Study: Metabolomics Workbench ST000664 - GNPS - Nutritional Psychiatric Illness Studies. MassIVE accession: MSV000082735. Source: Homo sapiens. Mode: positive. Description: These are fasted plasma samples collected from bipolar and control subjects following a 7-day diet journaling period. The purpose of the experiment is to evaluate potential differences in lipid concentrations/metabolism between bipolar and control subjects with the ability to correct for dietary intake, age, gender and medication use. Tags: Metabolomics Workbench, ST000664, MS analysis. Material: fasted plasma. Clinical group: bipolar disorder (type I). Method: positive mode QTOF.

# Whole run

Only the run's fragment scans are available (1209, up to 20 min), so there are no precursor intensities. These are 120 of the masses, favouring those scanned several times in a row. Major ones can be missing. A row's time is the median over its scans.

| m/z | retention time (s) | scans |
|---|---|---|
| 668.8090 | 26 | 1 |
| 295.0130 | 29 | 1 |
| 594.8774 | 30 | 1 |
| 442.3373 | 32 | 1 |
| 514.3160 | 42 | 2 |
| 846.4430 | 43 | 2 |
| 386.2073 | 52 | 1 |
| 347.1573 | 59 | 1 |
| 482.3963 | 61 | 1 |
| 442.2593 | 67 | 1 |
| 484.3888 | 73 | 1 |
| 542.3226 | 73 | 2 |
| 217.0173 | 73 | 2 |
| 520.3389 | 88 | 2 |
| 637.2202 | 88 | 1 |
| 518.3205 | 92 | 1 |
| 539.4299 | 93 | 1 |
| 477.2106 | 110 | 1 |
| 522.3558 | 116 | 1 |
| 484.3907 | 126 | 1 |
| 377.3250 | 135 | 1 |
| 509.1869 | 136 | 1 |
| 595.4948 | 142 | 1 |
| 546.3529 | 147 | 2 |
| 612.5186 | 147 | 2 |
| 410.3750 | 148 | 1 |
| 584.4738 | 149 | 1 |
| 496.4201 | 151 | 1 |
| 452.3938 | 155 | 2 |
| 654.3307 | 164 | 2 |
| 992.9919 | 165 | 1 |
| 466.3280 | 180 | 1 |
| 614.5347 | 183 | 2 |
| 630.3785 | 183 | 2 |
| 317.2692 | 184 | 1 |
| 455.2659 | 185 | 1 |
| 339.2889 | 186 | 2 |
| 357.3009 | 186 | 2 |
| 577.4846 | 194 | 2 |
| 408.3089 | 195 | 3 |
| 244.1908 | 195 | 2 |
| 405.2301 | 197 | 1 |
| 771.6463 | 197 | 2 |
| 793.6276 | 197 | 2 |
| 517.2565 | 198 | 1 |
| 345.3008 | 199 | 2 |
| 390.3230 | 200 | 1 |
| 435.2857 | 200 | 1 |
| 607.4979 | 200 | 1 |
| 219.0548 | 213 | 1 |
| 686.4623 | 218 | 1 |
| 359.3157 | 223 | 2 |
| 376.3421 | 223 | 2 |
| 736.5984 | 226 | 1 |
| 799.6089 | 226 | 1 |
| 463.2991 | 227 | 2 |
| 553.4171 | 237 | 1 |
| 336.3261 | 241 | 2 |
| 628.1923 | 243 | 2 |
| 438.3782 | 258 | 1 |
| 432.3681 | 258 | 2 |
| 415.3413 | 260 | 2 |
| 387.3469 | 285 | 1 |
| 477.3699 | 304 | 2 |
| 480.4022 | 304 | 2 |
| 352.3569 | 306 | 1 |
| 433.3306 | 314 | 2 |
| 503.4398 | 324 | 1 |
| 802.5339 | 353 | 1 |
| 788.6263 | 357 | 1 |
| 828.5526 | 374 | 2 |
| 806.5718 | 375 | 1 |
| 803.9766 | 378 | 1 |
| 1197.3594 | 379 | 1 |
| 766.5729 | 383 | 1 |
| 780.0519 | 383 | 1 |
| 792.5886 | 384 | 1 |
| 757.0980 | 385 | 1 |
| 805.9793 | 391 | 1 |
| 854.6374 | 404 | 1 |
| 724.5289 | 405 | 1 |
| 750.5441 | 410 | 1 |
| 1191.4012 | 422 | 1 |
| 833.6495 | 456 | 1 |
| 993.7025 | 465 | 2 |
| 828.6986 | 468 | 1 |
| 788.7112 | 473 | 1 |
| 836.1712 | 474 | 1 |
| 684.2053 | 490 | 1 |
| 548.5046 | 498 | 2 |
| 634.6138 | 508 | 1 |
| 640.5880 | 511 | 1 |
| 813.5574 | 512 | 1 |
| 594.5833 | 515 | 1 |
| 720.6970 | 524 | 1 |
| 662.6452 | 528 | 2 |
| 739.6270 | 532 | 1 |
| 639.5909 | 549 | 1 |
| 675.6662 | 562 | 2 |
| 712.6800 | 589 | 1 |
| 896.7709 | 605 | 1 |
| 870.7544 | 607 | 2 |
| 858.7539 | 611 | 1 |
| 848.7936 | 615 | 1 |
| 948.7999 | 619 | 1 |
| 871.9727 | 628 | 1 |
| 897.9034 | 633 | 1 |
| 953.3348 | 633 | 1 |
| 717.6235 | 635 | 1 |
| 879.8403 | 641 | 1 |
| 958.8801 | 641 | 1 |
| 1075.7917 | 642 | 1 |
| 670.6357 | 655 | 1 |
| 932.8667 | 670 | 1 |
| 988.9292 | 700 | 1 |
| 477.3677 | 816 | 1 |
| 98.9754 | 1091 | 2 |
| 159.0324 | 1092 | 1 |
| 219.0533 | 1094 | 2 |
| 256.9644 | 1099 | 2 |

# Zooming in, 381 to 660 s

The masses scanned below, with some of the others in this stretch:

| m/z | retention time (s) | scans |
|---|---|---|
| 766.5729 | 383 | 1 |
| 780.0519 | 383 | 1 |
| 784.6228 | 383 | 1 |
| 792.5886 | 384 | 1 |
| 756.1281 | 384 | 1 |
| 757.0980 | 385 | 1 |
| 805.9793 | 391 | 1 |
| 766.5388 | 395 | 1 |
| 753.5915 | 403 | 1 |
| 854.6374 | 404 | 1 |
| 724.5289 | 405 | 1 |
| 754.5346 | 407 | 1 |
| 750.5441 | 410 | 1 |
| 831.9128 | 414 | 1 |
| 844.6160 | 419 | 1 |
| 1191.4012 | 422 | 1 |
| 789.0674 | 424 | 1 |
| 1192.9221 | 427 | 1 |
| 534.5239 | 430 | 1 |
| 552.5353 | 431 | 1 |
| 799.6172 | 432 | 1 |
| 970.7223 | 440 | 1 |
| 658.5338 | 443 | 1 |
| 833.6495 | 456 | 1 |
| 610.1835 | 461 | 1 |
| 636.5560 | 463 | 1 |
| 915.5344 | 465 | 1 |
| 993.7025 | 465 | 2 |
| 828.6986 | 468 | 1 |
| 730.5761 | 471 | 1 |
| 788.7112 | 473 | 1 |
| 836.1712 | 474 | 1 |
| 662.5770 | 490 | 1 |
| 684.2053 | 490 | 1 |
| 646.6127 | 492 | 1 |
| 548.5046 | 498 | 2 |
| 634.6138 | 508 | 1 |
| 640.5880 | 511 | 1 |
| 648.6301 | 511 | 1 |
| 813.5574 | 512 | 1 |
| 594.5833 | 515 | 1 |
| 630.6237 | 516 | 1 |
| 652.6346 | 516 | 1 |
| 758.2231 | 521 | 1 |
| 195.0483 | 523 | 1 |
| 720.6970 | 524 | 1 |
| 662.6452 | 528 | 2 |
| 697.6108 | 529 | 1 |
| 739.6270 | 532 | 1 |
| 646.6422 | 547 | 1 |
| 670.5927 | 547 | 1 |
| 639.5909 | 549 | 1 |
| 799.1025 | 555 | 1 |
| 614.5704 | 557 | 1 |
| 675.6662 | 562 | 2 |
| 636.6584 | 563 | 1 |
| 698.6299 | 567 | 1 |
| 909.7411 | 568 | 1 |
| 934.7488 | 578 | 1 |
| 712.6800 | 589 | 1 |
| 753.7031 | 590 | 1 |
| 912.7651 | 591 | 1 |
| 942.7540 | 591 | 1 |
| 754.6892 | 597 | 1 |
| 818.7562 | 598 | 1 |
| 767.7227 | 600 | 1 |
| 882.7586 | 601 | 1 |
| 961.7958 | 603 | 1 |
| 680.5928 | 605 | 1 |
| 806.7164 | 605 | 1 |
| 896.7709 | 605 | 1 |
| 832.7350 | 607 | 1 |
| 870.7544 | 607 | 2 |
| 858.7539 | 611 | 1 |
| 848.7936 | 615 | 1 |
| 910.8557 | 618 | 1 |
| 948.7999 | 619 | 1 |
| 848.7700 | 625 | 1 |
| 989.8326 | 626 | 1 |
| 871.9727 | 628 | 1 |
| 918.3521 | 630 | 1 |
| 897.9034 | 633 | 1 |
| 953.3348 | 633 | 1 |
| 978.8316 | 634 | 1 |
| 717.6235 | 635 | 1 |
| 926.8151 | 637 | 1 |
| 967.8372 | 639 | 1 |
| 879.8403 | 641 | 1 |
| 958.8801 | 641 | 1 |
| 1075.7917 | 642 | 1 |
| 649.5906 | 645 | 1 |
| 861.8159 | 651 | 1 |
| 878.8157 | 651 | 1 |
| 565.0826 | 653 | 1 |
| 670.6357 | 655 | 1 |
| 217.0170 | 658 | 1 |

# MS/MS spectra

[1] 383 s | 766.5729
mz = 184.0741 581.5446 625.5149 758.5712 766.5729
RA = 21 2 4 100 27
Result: The ion is C44H81NO7P+. Some main peaks are unassigned, so the spectrum may be mixed.

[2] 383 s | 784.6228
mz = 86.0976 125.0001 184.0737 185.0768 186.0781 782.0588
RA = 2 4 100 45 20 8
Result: The ion is C45H87NO7P+.
Peak formulas, by exact mass: 184.0737 C5H15NO4P+

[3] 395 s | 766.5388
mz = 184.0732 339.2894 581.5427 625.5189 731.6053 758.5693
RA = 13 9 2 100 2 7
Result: The ion is C43H77NO8P+.

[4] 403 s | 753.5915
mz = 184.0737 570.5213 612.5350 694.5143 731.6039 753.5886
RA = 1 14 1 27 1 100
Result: Probably SM 36:1;O2, C41H83N2O6P, as [M+Na]+.
Peak formulas, by exact mass: 753.5886 C41H83N2NaO6P+ precursor | 694.5143 C38H74NNaO6P+

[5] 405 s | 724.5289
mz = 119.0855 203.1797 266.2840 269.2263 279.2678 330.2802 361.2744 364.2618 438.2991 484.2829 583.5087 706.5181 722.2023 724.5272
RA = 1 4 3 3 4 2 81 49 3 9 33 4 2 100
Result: Tentatively the lipid PE O-36:5 (C41H74NO7P, [M+H]+).
Peak formulas, by exact mass: 724.5272 C41H75NO7P+ precursor | 706.5181 C41H73NO6P+ | 583.5087 C39H67O3+ | 484.2829 C25H43NO6P+ | 364.2618 C18H39NO4P+ | 361.2744 C23H37O3+ | 279.2678 C19H35O+ | 266.2840 C18H36N+ | 203.1797 C15H23+

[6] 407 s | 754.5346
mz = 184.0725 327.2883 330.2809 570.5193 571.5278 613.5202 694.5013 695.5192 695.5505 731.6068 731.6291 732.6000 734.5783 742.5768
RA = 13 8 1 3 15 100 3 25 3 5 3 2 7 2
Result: The ion is C42H77NO8P+.
Peak formulas, by exact mass: 613.5202 C40H69O4+ | 571.5278 C35H71O5+ | 327.2883 C20H39O3+

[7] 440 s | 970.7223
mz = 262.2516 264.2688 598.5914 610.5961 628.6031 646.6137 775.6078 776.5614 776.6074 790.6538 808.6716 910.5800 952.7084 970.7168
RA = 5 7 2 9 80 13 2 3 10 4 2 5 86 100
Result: Likely formula C54H99NO13 ([M+H]+, ion C54H100NO13+). Likely class: Sphingolipids.
Peak formulas, by exact mass: 970.7168 C54H100NO13+ precursor | 952.7084 C54H98NO12+ | 790.6538 C48H88NO7+ | 776.6074 C46H82NO8+ | 646.6137 C42H80NO3+ | 628.6031 C42H78NO2+ | 610.5961 C42H76NO+ | 264.2688 C18H34N+

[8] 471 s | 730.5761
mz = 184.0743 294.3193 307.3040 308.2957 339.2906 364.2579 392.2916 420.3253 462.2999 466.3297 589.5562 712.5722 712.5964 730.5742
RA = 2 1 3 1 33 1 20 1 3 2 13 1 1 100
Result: The ion is C41H81NO7P+.
Peak formulas, by exact mass: 730.5742 C41H81NO7P+ precursor | 589.5562 C39H73O3+ | 466.3297 C23H49NO6P+ | 462.2999 C23H45NO6P+ | 392.2916 C20H43NO4P+ | 339.2906 C21H39O3+ | 184.0743 C5H15NO4P+

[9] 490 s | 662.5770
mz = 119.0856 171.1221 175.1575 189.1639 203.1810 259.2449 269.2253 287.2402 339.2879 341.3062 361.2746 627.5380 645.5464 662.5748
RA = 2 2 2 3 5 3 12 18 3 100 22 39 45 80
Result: Ion formula probably C41H76NO5+.
Peak formulas, by exact mass: 662.5748 C41H76NO5+ precursor | 645.5464 C41H73O5+ | 627.5380 C41H71O4+ | 361.2746 C23H37O3+ | 341.3062 C21H41O3+ | 269.2253 C20H29+ | 203.1810 C15H23+

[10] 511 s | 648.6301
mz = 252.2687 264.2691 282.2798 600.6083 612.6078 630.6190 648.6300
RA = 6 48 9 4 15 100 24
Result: Cer 18:1;O2/24:1, C42H81NO3, [M+H]+; ceramide by its class-specific fragments.
Peak formulas, by exact mass: 648.6300 C42H82NO3+ precursor | 630.6190 C42H80NO2+ | 612.6078 C42H78NO+ | 282.2798 C18H36NO+ | 264.2691 C18H34N+ | 252.2687 C17H34N+

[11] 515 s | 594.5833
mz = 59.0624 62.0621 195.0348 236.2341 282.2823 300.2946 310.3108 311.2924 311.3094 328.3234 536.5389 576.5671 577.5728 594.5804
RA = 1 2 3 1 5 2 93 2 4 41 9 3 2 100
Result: Likely formula C38H75NO3 ([M+H]+, ion C38H76NO3+).
Candidates for C38H75NO3 [M+H]+, with the chance of each: 2-(octadecanoylamino)ethyl octadecanoate, CCCCCCCCCCCCCCCCCC(=O)NCCOC(=O)CCCCCCCCCCCCCCCCC, p=0.18 | N-(2-hydroxyethyl)-N-octadecanoyloctadecanamide, CCCCCCCCCCCCCCCCCC(=O)N(CCO)C(=O)CCCCCCCCCCCCCCCCC, p=0.03 | not listed, p=0.79
Peak formulas, by exact mass: 594.5804 C38H76NO3+ precursor | 536.5389 C35H70NO2+ | 328.3234 C20H42NO2+ | 310.3108 C20H40NO+

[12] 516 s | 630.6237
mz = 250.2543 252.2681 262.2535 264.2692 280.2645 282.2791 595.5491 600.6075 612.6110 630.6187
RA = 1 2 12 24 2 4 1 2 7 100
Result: Elutes with scan 10, and the two masses fit one molecule, C42H81NO3, as [M+H]+ there and [M+H-H2O]+ here. The ion is then C42H80NO2+.
Peak formulas, by exact mass: 630.6187 C42H80NO2+ precursor | 612.6110 C42H78NO+ | 600.6075 C41H78NO+ | 282.2791 C18H36NO+ | 280.2645 C18H34NO+ | 264.2692 C18H34N+ | 262.2535 C18H32N+ | 252.2681 C17H34N+ | 250.2543 C17H32N+

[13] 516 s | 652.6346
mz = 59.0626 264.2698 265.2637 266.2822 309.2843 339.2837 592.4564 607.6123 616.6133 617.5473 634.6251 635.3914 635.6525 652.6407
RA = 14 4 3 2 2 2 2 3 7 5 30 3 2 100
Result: Precursor loses H2O to 634.6251, 2 H2O to 616.6133.

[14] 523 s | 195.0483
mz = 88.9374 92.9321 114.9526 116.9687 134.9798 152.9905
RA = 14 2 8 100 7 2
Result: Likely inorganic or metal-containing ion.

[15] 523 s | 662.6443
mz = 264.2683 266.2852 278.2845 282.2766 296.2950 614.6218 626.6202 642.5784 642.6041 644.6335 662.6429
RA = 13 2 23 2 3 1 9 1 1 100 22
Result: The ion is C43H84NO3+.
Peak formulas, by exact mass: 662.6429 C43H84NO3+ precursor | 644.6335 C43H82NO2+ | 278.2845 C19H36N+ | 264.2683 C18H34N+

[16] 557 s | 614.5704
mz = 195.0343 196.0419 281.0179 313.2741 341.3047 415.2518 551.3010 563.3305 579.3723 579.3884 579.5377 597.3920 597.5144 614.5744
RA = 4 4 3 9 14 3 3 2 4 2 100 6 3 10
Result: Precursor loses H2O + NH3 to 579.5377. Tentative formulas, best first: C37H76NO5+ 0.63. Top candidate: [M+NH4]+ of C37H72O5. Assuming C37H76NO5+: fragment formulas: 579.5377 C37H71O4+, 341.3047 C21H41O3+, 313.2741 C19H37O3+.

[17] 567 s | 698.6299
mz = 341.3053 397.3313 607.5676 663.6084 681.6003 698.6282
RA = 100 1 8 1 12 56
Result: The ion is C42H84NO6+. Likely class: Glycerolipids.
Peak formulas, by exact mass: 698.6282 C42H84NO6+ precursor | 681.6003 C42H81O6+ | 607.5676 C39H75O4+ | 341.3053 C21H41O3+

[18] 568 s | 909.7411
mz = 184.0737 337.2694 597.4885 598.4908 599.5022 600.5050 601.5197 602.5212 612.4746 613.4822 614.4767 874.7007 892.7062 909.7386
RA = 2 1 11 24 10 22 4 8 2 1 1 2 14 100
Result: Ion formula probably C57H98NO7+. The selected precursor is its M+1 isotope peak.

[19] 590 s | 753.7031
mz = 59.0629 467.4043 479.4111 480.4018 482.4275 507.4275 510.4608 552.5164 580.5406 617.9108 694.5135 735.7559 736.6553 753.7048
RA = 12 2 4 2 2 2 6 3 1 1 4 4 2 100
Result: Ion formula probably C46H93N2O5+. Another ion of the same compound would help confirm this.

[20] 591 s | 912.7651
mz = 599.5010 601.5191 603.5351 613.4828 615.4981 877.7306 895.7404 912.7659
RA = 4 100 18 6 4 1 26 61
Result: Ion formula probably C57H102NO7+.
Peak formulas, by exact mass: 912.7659 C57H102NO7+ precursor | 895.7404 C57H99O7+ | 613.4828 C39H65O5+ | 603.5351 C39H71O4+ | 601.5191 C39H69O4+ | 599.5010 C39H67O4+

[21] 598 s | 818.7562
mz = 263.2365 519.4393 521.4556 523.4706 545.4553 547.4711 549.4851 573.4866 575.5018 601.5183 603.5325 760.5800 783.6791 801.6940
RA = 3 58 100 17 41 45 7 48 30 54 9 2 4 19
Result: Ion formula probably C52H100NO5+.
Peak formulas, by exact mass: 603.5325 C39H71O4+ | 575.5018 C37H67O4+ | 547.4711 C35H63O4+ | 523.4706 C33H63O4+ | 521.4556 C33H61O4+ | 519.4393 C33H59O4+

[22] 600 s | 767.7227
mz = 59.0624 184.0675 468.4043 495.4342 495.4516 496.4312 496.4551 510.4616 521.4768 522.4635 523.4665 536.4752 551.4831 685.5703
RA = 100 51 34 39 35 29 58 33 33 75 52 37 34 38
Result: The ion is C47H95N2O5+. Another ion of the same compound would help confirm this.

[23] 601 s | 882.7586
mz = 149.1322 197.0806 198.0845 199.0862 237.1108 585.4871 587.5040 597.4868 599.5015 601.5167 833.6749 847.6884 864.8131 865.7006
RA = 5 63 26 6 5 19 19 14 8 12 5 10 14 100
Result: The ion is C56H100NO6+.

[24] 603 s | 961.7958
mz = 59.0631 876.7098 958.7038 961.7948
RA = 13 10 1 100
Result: Ion formula probably C61H105N2O6+. Another ion of the same compound would help confirm this.

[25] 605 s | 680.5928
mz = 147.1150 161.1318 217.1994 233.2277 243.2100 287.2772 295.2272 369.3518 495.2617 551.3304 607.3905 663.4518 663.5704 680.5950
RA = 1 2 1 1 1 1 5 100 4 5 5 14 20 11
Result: Likely formula C45H74O3 ([M+NH4]+, ion C45H78NO3+).
Peak formulas, by exact mass: 680.5950 C45H78NO3+ precursor | 663.5704 C45H75O3+ | 369.3518 C27H45+ | 295.2272 C18H31O3+

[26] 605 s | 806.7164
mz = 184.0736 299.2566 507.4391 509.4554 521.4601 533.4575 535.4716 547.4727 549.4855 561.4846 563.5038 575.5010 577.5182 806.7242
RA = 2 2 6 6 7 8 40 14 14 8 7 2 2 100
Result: Likely formula C50H92O6 ([M+NH4]+, ion C50H96NO6+).
Peak formulas, by exact mass: 806.7242 C50H96NO6+ precursor | 577.5182 C37H69O4+ | 575.5010 C37H67O4+ | 563.5038 C36H67O4+ | 549.4855 C35H65O4+ | 547.4727 C35H63O4+ | 535.4716 C34H63O4+ | 533.4575 C34H61O4+ | 521.4601 C33H61O4+ | 509.4554 C32H61O4+ | 507.4391 C32H59O4+

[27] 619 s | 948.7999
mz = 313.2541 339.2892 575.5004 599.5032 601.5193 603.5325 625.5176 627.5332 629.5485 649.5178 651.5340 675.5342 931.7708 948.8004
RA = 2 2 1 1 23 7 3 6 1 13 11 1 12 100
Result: The ion is C61H106NO6+.
Peak formulas, by exact mass: 948.8004 C61H106NO6+ precursor | 675.5342 C45H71O4+ | 651.5340 C43H71O4+ | 649.5178 C43H69O4+ | 629.5485 C41H73O4+ | 627.5332 C41H71O4+ | 625.5176 C41H69O4+ | 603.5325 C39H71O4+ | 601.5193 C39H69O4+ | 599.5032 C39H67O4+ | 339.2892 C21H39O3+ | 313.2541 C22H33O+

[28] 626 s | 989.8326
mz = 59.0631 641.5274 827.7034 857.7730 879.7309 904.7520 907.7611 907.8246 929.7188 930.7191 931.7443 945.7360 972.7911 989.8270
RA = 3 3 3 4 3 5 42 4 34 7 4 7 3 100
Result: Ion formula probably C63H109N2O6+. Another ion of the same compound would help confirm this.

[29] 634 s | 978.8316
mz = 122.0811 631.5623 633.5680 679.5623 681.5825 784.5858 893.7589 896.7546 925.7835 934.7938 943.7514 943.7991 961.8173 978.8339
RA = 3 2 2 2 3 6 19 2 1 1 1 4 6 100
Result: Precursor loses H2O + NH3 to 943.7991. Low-mass fragments fit 122.0811 C4H12NO3+.

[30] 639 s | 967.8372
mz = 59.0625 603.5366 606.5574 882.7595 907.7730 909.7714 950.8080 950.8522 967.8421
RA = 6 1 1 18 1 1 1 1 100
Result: Ion formula probably C61H111N2O6+. Another ion of the same compound would help confirm this.
Peak formulas, by exact mass: 967.8421 C61H111N2O6+ precursor | 909.7714 C57H101N2O6+ | 907.7730 C59H103O6+ | 882.7595 C56H100NO6+

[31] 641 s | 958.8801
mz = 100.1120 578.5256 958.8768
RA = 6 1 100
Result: The ion is C61H116NO6+. This scan alone may not settle the call.

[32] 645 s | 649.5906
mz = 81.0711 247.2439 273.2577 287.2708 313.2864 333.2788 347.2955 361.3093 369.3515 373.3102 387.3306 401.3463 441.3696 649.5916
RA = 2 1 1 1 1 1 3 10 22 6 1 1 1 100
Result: Tentatively the lipid CE 18:2 (C45H76O2, [M+H]+).
Peak formulas, by exact mass: 649.5916 C45H77O2+ precursor | 373.3102 C25H41O2+ | 369.3515 C27H45+ | 361.3093 C24H41O2+ | 347.2955 C23H39O2+ | 333.2788 C22H37O2+ | 273.2577 C20H33+ | 247.2439 C18H31+ | 81.0711 C6H9+

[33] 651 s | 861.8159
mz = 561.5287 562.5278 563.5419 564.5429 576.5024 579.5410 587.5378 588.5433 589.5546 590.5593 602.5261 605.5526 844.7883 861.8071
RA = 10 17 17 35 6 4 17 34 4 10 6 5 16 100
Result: Ion formula probably C55H106NO5+. The selected precursor is its M+1 isotope peak.

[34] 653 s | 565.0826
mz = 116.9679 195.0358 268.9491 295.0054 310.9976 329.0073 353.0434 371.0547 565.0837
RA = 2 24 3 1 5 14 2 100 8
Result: Tentative formulas, best first: C27H22N2O8PS+ 0.13; C16H27N2O16P2+ 0.11.

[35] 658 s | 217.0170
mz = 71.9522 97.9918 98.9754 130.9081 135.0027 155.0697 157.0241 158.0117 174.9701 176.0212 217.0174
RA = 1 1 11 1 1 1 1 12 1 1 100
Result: Likely iron adduct ion: FeC10H11NO+.

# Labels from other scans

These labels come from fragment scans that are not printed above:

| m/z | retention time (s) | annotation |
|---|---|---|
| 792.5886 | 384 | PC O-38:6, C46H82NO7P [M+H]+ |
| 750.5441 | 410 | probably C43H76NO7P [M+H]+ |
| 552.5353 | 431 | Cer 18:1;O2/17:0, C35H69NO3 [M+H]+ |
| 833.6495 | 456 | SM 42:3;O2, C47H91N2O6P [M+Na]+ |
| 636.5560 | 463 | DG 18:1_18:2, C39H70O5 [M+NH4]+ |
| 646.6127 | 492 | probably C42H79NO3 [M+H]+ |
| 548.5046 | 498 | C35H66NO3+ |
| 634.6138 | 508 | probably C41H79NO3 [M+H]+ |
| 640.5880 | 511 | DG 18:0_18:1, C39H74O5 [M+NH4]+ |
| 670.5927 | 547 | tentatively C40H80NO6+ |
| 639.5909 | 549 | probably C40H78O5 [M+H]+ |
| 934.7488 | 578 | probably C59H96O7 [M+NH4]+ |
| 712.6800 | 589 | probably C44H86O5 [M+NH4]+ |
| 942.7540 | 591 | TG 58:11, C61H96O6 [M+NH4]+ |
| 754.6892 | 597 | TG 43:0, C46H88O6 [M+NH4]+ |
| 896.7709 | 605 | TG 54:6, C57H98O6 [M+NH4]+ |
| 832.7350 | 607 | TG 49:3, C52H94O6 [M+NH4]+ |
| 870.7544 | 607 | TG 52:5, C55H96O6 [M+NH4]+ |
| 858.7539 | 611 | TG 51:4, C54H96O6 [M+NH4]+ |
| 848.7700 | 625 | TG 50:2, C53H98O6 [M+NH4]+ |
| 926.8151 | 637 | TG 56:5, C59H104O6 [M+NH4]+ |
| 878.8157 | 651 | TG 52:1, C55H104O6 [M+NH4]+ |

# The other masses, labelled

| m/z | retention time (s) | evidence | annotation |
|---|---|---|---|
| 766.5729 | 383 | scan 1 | probably C44H81NO7P+ (the spectrum may be mixed) |
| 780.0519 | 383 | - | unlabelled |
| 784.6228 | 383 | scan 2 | C45H87NO7P+ |
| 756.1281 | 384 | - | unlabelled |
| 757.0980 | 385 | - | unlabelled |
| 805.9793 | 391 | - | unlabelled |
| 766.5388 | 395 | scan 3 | probably C43H77NO8P+ |
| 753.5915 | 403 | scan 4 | likely SM 36:1;O2, C41H83N2O6P [M+Na]+ |
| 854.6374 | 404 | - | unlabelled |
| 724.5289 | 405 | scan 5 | tentatively PE O-36:5, C41H74NO7P [M+H]+ |
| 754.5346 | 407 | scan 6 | C42H77NO8P+ |
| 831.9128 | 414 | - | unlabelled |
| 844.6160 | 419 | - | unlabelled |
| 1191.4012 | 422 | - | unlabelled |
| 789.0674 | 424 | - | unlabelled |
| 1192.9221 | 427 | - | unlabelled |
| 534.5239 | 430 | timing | probably [M+H-H2O]+ of the molecule that gives 552.5353 (Cer 18:1;O2/17:0) |
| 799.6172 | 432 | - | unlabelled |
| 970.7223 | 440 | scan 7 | probably C54H99NO13 [M+H]+ |
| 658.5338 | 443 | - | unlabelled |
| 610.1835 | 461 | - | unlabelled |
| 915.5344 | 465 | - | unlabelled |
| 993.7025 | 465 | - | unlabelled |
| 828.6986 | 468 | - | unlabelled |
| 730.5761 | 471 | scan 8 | C41H81NO7P+ |
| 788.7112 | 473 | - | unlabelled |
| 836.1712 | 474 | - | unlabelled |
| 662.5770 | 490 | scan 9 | tentatively C41H76NO5+ |
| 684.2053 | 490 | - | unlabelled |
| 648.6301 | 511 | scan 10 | Cer 18:1;O2/24:1, C42H81NO3 [M+H]+ |
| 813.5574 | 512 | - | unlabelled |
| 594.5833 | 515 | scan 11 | probably C38H75NO3 [M+H]+ |
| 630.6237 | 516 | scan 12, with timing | probably [M+H-H2O]+ of the molecule that gives 648.6301 (Cer 18:1;O2/24:1) |
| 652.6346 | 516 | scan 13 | unlabelled |
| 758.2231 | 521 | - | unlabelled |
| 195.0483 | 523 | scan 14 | probably an inorganic or metal-containing ion |
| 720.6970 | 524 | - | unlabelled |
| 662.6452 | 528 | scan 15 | C43H84NO3+ |
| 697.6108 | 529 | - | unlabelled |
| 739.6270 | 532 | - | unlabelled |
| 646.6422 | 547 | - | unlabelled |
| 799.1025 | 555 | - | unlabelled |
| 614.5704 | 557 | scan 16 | unlabelled |
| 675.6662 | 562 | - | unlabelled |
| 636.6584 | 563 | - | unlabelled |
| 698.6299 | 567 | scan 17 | C42H84NO6+ |
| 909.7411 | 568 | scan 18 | perhaps an isotope peak of C57H98NO7+ |
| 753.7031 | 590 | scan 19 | tentatively C46H93N2O5+ |
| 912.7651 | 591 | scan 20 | tentatively C57H102NO7+ |
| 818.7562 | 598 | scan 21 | tentatively C52H100NO5+ |
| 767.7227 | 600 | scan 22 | probably C47H95N2O5+ |
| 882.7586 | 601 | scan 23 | probably C56H100NO6+ |
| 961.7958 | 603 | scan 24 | tentatively C61H105N2O6+ |
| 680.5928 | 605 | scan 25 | probably C45H74O3 [M+NH4]+ |
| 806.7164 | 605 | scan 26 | probably C50H92O6 [M+NH4]+ |
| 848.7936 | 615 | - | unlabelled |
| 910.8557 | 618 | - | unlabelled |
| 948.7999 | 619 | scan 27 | C61H106NO6+ |
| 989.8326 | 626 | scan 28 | tentatively C63H109N2O6+ |
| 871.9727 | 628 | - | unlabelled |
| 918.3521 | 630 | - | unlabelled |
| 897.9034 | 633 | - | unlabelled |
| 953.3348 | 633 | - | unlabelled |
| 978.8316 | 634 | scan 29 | unlabelled |
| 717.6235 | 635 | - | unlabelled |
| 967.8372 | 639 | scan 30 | tentatively C61H111N2O6+ |
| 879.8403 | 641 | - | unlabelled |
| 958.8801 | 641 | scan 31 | probably C61H116NO6+ |
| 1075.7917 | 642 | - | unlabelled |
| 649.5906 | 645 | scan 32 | tentatively CE 18:2, C45H76O2 [M+H]+ |
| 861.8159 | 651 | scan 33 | perhaps an isotope peak of C55H106NO5+ |
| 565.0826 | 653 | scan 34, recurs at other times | unlabelled (perhaps background, or a peak's tail) |
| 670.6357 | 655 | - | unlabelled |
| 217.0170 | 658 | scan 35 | probably an iron adduct ion |

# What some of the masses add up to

- At 431 s, 2 masses probably come from one molecule, Cer 18:1;O2/17:0 (C35H69NO3): 552.5353 [M+H]+ and 534.5239 [M+H-H2O]+.
- At 511 s, 2 masses probably come from one molecule, Cer 18:1;O2/24:1 (C42H81NO3): 648.6301 [M+H]+ and 630.6237 [M+H-H2O]+.